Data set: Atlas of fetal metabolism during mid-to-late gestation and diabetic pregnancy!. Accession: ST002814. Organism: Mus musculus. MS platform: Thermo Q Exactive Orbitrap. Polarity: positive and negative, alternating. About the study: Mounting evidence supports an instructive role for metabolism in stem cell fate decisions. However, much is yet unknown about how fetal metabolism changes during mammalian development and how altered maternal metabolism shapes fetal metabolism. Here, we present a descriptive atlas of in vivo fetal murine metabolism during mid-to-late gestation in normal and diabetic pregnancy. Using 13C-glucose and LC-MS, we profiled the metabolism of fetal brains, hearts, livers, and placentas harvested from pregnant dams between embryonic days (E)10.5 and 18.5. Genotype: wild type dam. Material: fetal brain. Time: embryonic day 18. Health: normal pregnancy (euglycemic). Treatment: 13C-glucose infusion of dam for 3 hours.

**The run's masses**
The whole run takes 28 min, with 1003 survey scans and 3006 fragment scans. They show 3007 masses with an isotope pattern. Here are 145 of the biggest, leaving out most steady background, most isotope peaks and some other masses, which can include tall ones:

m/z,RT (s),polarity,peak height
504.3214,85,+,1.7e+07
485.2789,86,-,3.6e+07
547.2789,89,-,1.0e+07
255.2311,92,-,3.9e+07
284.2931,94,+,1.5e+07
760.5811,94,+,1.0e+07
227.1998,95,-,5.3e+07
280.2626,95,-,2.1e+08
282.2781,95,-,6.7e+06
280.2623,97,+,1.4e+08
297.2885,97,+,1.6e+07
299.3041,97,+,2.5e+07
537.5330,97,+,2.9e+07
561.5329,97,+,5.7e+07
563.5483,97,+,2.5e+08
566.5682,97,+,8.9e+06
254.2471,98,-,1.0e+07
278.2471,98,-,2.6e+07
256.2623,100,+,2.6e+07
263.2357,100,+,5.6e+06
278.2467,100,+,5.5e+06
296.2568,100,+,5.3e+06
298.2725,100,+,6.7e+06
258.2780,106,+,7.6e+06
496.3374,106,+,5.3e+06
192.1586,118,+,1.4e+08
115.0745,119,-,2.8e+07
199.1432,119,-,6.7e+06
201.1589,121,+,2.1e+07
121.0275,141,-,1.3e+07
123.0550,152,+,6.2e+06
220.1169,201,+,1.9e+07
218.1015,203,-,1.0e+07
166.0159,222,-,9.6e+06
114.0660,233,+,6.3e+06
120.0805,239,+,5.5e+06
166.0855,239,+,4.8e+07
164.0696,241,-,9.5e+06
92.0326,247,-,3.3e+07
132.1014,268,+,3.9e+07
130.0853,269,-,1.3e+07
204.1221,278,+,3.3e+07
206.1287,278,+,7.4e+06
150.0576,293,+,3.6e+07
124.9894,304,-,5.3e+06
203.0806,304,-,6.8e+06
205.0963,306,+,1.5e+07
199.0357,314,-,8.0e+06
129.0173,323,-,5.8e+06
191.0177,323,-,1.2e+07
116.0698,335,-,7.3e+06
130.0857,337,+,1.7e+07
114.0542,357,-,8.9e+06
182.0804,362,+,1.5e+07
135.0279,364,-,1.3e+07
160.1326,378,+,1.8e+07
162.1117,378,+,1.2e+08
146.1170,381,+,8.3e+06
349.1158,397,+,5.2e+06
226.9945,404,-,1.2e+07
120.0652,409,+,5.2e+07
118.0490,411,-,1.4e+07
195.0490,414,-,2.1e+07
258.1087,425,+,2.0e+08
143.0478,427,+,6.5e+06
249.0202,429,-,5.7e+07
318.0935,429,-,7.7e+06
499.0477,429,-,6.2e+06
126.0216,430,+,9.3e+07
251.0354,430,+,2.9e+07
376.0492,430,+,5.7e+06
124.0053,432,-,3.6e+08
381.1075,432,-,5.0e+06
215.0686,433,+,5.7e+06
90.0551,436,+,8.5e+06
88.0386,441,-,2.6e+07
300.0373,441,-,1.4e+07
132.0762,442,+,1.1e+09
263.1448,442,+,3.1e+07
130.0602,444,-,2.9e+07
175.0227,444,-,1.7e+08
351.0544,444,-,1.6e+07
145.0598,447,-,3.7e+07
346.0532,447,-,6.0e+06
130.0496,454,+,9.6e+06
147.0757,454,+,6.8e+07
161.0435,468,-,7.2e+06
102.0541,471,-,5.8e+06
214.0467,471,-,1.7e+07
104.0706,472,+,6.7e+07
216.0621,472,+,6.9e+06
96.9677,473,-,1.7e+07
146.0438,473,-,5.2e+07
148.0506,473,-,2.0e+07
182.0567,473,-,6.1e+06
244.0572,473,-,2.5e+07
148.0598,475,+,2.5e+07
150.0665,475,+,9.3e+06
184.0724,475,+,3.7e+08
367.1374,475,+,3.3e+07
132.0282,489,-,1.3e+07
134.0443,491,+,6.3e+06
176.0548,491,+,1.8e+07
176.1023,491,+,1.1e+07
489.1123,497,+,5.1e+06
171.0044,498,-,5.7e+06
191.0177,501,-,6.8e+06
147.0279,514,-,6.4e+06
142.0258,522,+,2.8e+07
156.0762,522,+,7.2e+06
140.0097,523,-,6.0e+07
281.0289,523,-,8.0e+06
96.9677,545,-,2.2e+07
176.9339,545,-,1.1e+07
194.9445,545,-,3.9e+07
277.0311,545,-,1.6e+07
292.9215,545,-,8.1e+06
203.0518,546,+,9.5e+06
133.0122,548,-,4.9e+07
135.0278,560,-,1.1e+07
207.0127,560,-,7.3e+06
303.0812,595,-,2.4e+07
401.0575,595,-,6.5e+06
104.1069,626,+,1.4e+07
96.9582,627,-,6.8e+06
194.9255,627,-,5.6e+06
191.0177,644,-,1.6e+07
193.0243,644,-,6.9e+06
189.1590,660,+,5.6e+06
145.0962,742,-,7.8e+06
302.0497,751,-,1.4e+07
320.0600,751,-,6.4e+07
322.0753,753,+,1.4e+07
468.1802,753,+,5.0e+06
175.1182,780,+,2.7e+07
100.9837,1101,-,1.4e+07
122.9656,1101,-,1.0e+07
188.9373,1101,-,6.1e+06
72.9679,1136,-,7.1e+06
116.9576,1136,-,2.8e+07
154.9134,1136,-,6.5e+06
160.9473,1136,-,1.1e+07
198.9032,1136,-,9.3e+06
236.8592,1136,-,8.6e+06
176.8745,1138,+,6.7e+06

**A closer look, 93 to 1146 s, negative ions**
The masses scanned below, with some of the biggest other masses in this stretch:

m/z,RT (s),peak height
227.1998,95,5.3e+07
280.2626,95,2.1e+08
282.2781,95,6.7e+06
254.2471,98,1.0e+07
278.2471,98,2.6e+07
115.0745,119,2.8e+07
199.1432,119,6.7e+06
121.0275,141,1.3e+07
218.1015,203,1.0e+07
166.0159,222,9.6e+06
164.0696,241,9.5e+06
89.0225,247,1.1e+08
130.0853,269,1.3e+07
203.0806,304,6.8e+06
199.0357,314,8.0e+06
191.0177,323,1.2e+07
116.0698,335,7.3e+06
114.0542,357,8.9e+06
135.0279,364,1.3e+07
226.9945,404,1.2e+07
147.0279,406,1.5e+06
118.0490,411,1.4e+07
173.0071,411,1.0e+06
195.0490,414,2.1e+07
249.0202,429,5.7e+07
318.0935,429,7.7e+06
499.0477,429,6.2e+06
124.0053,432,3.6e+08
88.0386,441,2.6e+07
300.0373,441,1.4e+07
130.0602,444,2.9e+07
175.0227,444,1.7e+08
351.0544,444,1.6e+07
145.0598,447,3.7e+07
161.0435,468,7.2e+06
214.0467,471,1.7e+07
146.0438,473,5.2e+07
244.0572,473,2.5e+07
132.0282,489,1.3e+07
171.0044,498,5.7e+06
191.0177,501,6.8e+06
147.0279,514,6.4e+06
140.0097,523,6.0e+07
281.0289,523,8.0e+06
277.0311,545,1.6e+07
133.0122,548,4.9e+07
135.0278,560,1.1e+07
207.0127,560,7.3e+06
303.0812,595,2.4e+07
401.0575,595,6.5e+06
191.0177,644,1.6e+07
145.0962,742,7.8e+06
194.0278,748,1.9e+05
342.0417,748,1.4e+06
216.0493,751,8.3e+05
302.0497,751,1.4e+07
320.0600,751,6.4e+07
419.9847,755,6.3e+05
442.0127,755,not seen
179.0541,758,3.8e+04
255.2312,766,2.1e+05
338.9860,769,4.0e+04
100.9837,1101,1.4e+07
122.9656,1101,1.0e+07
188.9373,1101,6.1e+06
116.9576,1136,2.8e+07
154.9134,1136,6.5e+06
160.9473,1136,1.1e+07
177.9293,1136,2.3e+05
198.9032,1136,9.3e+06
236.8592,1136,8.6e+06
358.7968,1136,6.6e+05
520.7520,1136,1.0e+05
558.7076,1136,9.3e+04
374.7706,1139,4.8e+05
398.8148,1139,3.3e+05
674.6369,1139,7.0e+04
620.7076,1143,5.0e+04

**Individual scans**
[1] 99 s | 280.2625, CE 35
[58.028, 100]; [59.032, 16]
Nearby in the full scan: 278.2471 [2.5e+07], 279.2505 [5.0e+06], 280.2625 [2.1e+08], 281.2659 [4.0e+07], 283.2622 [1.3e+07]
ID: Tentative composition C18H34NO-. Much of the strong signal is not assigned to this ion.

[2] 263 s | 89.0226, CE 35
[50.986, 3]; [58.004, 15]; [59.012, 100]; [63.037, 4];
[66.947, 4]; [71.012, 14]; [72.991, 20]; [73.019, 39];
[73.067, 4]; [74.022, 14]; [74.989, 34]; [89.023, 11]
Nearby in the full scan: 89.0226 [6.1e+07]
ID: Neutral losses: H2O to 71.012, CH2O to 59.012.

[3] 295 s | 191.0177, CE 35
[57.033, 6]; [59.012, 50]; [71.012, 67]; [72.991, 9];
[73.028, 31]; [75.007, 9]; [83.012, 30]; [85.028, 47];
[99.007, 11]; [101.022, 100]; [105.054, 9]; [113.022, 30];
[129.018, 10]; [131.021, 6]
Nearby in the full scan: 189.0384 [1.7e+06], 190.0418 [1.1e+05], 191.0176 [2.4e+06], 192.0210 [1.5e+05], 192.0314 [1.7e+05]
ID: Ion formula C6H7O7-; adduct and structure open. This scan alone may not settle the call. Much of the strong signal is not assigned to this ion.

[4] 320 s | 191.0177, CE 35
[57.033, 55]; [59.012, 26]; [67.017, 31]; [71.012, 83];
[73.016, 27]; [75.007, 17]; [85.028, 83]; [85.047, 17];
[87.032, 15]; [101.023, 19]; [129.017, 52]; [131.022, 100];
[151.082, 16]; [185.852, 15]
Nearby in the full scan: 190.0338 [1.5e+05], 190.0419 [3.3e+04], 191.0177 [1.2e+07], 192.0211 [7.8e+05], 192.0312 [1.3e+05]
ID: Tentative composition C6H7O7-. This scan alone may not settle the call. Much of the strong signal is not assigned to this ion.

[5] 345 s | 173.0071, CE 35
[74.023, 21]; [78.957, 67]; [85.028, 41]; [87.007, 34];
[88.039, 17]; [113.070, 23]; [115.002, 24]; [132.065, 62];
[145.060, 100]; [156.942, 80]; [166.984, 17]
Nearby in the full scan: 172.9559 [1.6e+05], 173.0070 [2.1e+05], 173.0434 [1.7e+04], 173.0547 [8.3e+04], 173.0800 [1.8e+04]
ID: Tentative composition C6H5O6-. This scan alone may not settle the call. Much of the strong signal is not assigned to this ion. The spectrum may be mixed.

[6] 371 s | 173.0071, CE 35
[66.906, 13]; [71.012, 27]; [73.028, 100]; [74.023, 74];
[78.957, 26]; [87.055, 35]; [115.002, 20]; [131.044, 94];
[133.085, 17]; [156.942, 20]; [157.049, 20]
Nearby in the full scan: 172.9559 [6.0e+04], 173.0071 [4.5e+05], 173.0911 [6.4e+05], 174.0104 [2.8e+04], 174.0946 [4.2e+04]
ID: Ion formula C6H5O6-; adduct and structure open. This scan alone may not settle the call. Much of the strong signal is not assigned to this ion. The spectrum may be mixed.

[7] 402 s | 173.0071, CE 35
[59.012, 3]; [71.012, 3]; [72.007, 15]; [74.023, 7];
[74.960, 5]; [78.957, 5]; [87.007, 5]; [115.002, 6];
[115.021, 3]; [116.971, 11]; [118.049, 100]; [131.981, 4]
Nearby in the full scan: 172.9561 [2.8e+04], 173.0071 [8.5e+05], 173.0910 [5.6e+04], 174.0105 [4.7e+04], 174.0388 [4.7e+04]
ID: Ion formula C6H5O6-; adduct and structure open. This scan alone may not settle the call. Much of the strong signal is not assigned to this ion.

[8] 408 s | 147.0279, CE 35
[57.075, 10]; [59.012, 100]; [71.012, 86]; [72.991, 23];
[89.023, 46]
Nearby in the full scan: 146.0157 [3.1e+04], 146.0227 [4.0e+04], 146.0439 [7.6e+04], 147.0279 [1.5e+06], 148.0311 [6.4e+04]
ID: Tentative composition C5H7O5-. Much of the strong signal is not assigned to this ion.

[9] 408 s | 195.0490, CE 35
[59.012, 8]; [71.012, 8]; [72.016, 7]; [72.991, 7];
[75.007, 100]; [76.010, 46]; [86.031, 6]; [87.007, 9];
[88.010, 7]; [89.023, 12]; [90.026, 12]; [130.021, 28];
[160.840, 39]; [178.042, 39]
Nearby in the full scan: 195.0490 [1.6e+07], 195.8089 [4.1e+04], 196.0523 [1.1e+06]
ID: Ion formula C6H11O7-; adduct and structure open. This scan alone may not settle the call. Much of the strong signal is not assigned to this ion.

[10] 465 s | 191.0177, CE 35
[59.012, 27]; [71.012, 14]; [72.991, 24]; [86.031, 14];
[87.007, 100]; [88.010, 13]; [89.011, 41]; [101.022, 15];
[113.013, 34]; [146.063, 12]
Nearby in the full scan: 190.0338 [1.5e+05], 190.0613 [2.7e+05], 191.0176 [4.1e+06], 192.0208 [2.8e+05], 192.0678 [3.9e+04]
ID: Tentative composition C6H7O7-. Much of the strong signal is not assigned to this ion.

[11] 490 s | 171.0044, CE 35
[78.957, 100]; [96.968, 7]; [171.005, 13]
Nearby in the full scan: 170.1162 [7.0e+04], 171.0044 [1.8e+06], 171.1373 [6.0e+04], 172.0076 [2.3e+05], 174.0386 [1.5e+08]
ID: Likely formula C3H9O6P ([M-H]-, ion C3H8O6P-). Much of the strong signal is not assigned to this ion.

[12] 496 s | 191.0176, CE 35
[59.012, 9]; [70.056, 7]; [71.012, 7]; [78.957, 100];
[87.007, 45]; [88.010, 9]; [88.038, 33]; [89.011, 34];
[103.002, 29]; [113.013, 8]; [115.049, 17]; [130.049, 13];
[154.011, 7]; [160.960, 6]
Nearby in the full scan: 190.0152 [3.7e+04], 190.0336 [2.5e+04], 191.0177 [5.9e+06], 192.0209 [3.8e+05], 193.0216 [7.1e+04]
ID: Ion formula C6H7O7-; adduct and structure open. This scan alone may not settle the call. Much of the strong signal is not assigned to this ion.

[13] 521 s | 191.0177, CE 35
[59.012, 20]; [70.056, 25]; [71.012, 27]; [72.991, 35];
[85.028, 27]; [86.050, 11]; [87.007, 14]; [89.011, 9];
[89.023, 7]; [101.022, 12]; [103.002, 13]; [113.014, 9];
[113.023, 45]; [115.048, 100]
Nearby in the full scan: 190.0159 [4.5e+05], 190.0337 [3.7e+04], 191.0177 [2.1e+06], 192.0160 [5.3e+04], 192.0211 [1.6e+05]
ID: Tentative composition C6H7O7-. Much of the strong signal is not assigned to this ion.

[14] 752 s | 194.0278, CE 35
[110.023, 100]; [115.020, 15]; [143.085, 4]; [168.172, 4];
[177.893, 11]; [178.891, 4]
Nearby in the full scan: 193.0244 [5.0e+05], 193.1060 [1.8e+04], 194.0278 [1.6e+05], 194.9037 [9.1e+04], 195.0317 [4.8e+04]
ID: Likely inorganic or metal-containing ion. This scan alone may not settle the call.

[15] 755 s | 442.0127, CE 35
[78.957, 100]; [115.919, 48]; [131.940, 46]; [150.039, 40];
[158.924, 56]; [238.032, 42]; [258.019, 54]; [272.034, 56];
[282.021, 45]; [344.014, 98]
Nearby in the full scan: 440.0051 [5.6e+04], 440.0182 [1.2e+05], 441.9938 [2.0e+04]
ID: Tentative composition C10H14N5O11P2-.

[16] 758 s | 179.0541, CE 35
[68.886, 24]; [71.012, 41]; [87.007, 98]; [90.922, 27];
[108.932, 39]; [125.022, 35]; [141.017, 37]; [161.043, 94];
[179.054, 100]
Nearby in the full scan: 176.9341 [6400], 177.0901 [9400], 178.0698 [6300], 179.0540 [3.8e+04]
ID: Neutral losses: H2O to 161.043, 3 H2O to 125.022.

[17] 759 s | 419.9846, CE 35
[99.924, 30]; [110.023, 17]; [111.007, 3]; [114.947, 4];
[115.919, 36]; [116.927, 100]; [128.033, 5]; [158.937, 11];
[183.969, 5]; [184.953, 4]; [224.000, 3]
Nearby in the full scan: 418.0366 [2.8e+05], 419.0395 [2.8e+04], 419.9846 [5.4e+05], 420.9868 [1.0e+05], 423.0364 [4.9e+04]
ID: Likely inorganic or metal-containing ion.

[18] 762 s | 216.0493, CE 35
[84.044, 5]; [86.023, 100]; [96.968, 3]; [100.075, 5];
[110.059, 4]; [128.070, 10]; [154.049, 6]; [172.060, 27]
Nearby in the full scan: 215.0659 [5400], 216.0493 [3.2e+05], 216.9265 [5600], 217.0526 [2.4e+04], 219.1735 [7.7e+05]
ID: Likely formula C8H11NO6 ([M-H]-, ion C8H10NO6-).

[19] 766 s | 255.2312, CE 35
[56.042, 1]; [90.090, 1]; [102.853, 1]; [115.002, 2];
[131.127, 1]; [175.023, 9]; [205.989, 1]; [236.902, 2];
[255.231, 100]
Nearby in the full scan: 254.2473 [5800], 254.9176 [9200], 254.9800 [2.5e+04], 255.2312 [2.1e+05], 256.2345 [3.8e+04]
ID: Likely formula C16H32O2 ([M-H]-, ion C16H31O2-).

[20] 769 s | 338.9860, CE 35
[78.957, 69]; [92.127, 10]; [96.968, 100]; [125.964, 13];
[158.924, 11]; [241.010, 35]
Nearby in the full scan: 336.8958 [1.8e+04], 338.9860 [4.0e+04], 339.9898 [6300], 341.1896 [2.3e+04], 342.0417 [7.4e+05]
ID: Ion formula C6H13O12P2-; adduct and structure open. This scan alone may not settle the call. Much of the strong signal is not assigned to this ion.

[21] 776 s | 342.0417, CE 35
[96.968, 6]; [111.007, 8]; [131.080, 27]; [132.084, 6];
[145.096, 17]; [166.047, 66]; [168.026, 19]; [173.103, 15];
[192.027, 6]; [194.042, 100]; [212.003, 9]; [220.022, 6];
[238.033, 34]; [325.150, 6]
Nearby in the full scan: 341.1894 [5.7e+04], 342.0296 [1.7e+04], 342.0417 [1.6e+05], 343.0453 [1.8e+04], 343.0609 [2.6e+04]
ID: Ion formula C11H13NNaO10-; adduct and structure open. Another ion of the same compound would help confirm this.

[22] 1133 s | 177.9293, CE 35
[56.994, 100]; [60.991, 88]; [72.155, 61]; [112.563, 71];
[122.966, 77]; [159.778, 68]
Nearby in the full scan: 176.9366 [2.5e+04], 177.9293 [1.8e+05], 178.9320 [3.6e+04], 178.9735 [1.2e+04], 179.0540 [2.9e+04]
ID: Likely inorganic or metal-containing ion. This scan alone may not settle the call.

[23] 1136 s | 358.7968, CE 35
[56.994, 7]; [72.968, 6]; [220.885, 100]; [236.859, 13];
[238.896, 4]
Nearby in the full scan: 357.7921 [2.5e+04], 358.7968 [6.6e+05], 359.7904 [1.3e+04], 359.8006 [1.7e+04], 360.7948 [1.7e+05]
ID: Likely inorganic or metal-containing ion.

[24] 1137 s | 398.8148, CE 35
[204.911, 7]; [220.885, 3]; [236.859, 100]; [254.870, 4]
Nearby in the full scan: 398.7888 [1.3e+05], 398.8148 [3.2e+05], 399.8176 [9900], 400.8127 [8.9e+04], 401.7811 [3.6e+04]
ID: Likely inorganic or metal-containing ion.

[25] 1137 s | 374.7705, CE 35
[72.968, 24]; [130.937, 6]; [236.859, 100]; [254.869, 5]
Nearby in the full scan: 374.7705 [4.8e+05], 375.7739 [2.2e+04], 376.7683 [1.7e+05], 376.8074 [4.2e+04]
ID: Likely inorganic or metal-containing ion.

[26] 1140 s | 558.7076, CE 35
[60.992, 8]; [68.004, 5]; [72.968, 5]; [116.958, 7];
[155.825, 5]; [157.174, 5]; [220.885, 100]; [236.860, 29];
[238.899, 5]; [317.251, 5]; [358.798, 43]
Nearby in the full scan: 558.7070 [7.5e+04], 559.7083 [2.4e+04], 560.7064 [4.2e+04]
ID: Likely inorganic or metal-containing ion.

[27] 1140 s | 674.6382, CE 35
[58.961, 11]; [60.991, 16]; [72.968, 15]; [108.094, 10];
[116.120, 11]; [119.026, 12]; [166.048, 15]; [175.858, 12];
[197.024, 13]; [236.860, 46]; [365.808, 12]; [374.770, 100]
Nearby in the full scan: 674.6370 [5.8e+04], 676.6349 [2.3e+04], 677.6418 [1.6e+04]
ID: Likely inorganic or metal-containing ion.

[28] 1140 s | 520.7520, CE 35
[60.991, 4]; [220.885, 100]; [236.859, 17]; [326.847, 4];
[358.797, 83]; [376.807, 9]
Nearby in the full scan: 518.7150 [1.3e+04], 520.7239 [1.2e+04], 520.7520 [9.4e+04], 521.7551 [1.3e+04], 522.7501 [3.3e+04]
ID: Likely inorganic or metal-containing ion.

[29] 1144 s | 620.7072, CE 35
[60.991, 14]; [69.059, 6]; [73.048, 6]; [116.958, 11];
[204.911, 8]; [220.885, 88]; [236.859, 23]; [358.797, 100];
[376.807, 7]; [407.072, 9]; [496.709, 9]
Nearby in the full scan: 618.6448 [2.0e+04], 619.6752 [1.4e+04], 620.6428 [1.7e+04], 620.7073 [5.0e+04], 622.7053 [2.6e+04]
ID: Likely inorganic or metal-containing ion.

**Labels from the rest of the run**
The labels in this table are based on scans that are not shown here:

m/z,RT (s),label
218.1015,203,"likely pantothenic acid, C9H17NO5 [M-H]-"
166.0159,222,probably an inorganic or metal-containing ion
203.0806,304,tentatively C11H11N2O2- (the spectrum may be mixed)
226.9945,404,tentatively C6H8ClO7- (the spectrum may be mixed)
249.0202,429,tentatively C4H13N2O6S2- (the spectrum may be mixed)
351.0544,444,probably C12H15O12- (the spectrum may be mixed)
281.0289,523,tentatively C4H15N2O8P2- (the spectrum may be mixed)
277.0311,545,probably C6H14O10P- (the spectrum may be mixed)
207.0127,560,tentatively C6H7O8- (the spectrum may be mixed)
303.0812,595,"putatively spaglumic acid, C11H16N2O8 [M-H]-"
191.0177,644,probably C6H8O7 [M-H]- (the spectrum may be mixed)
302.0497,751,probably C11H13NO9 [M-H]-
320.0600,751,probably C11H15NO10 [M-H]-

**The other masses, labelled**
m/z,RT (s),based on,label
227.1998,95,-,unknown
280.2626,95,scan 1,tentatively C18H34NO- (the spectrum may be mixed)
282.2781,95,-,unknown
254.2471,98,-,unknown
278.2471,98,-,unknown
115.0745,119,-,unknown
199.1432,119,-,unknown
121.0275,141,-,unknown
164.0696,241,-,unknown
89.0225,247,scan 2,unknown
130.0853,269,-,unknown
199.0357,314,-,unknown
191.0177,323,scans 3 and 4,probably C6H7O7- (the spectrum may be mixed)
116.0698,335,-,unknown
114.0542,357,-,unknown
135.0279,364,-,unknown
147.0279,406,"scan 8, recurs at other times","tentatively C5H7O5- (the spectrum may be mixed) (perhaps background, or a peak's tail)"
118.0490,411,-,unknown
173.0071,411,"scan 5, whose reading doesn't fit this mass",unknown
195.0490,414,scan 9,probably C6H11O7- (the spectrum may be mixed)
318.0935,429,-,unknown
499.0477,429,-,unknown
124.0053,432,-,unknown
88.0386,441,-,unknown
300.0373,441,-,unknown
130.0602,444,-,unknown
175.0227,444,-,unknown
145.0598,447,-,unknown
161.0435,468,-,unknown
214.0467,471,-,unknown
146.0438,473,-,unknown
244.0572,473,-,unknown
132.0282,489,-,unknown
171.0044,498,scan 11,probably C3H9O6P [M-H]- (the spectrum may be mixed)
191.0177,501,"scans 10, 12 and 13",tentatively C6H7O7- (the spectrum may be mixed)
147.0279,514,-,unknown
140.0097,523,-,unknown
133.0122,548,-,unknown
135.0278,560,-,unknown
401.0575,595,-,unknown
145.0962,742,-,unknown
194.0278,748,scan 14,probably an inorganic or metal-containing ion
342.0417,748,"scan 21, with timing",probably [M+Na-2H]- of the molecule that gives 320.0600 (C11H15NO10)
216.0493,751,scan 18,probably C8H11NO6 [M-H]-
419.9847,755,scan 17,probably an inorganic or metal-containing ion
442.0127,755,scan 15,"tentatively C10H14N5O11P2- (not in the survey scan, so doubtful)"
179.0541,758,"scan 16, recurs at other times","unknown (perhaps background, or a peak's tail)"
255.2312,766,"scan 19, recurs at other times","probably C16H32O2 [M-H]- (perhaps background, or a peak's tail)"
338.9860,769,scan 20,probably C6H13O12P2- (the spectrum may be mixed)
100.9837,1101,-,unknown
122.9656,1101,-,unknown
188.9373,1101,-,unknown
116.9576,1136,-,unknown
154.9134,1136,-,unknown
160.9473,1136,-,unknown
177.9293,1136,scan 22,probably an inorganic or metal-containing ion
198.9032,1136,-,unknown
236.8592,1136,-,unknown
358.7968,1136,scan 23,probably an inorganic or metal-containing ion
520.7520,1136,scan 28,probably an inorganic or metal-containing ion
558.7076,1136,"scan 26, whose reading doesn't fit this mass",unknown
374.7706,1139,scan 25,probably an inorganic or metal-containing ion
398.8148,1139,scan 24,probably an inorganic or metal-containing ion
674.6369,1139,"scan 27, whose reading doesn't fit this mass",unknown
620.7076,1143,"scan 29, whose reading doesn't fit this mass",unknown

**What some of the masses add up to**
- At 751 s, 2 masses probably come from one molecule, C11H15NO10: 320.0600 [M-H]- and 342.0417 [M+Na-2H]-.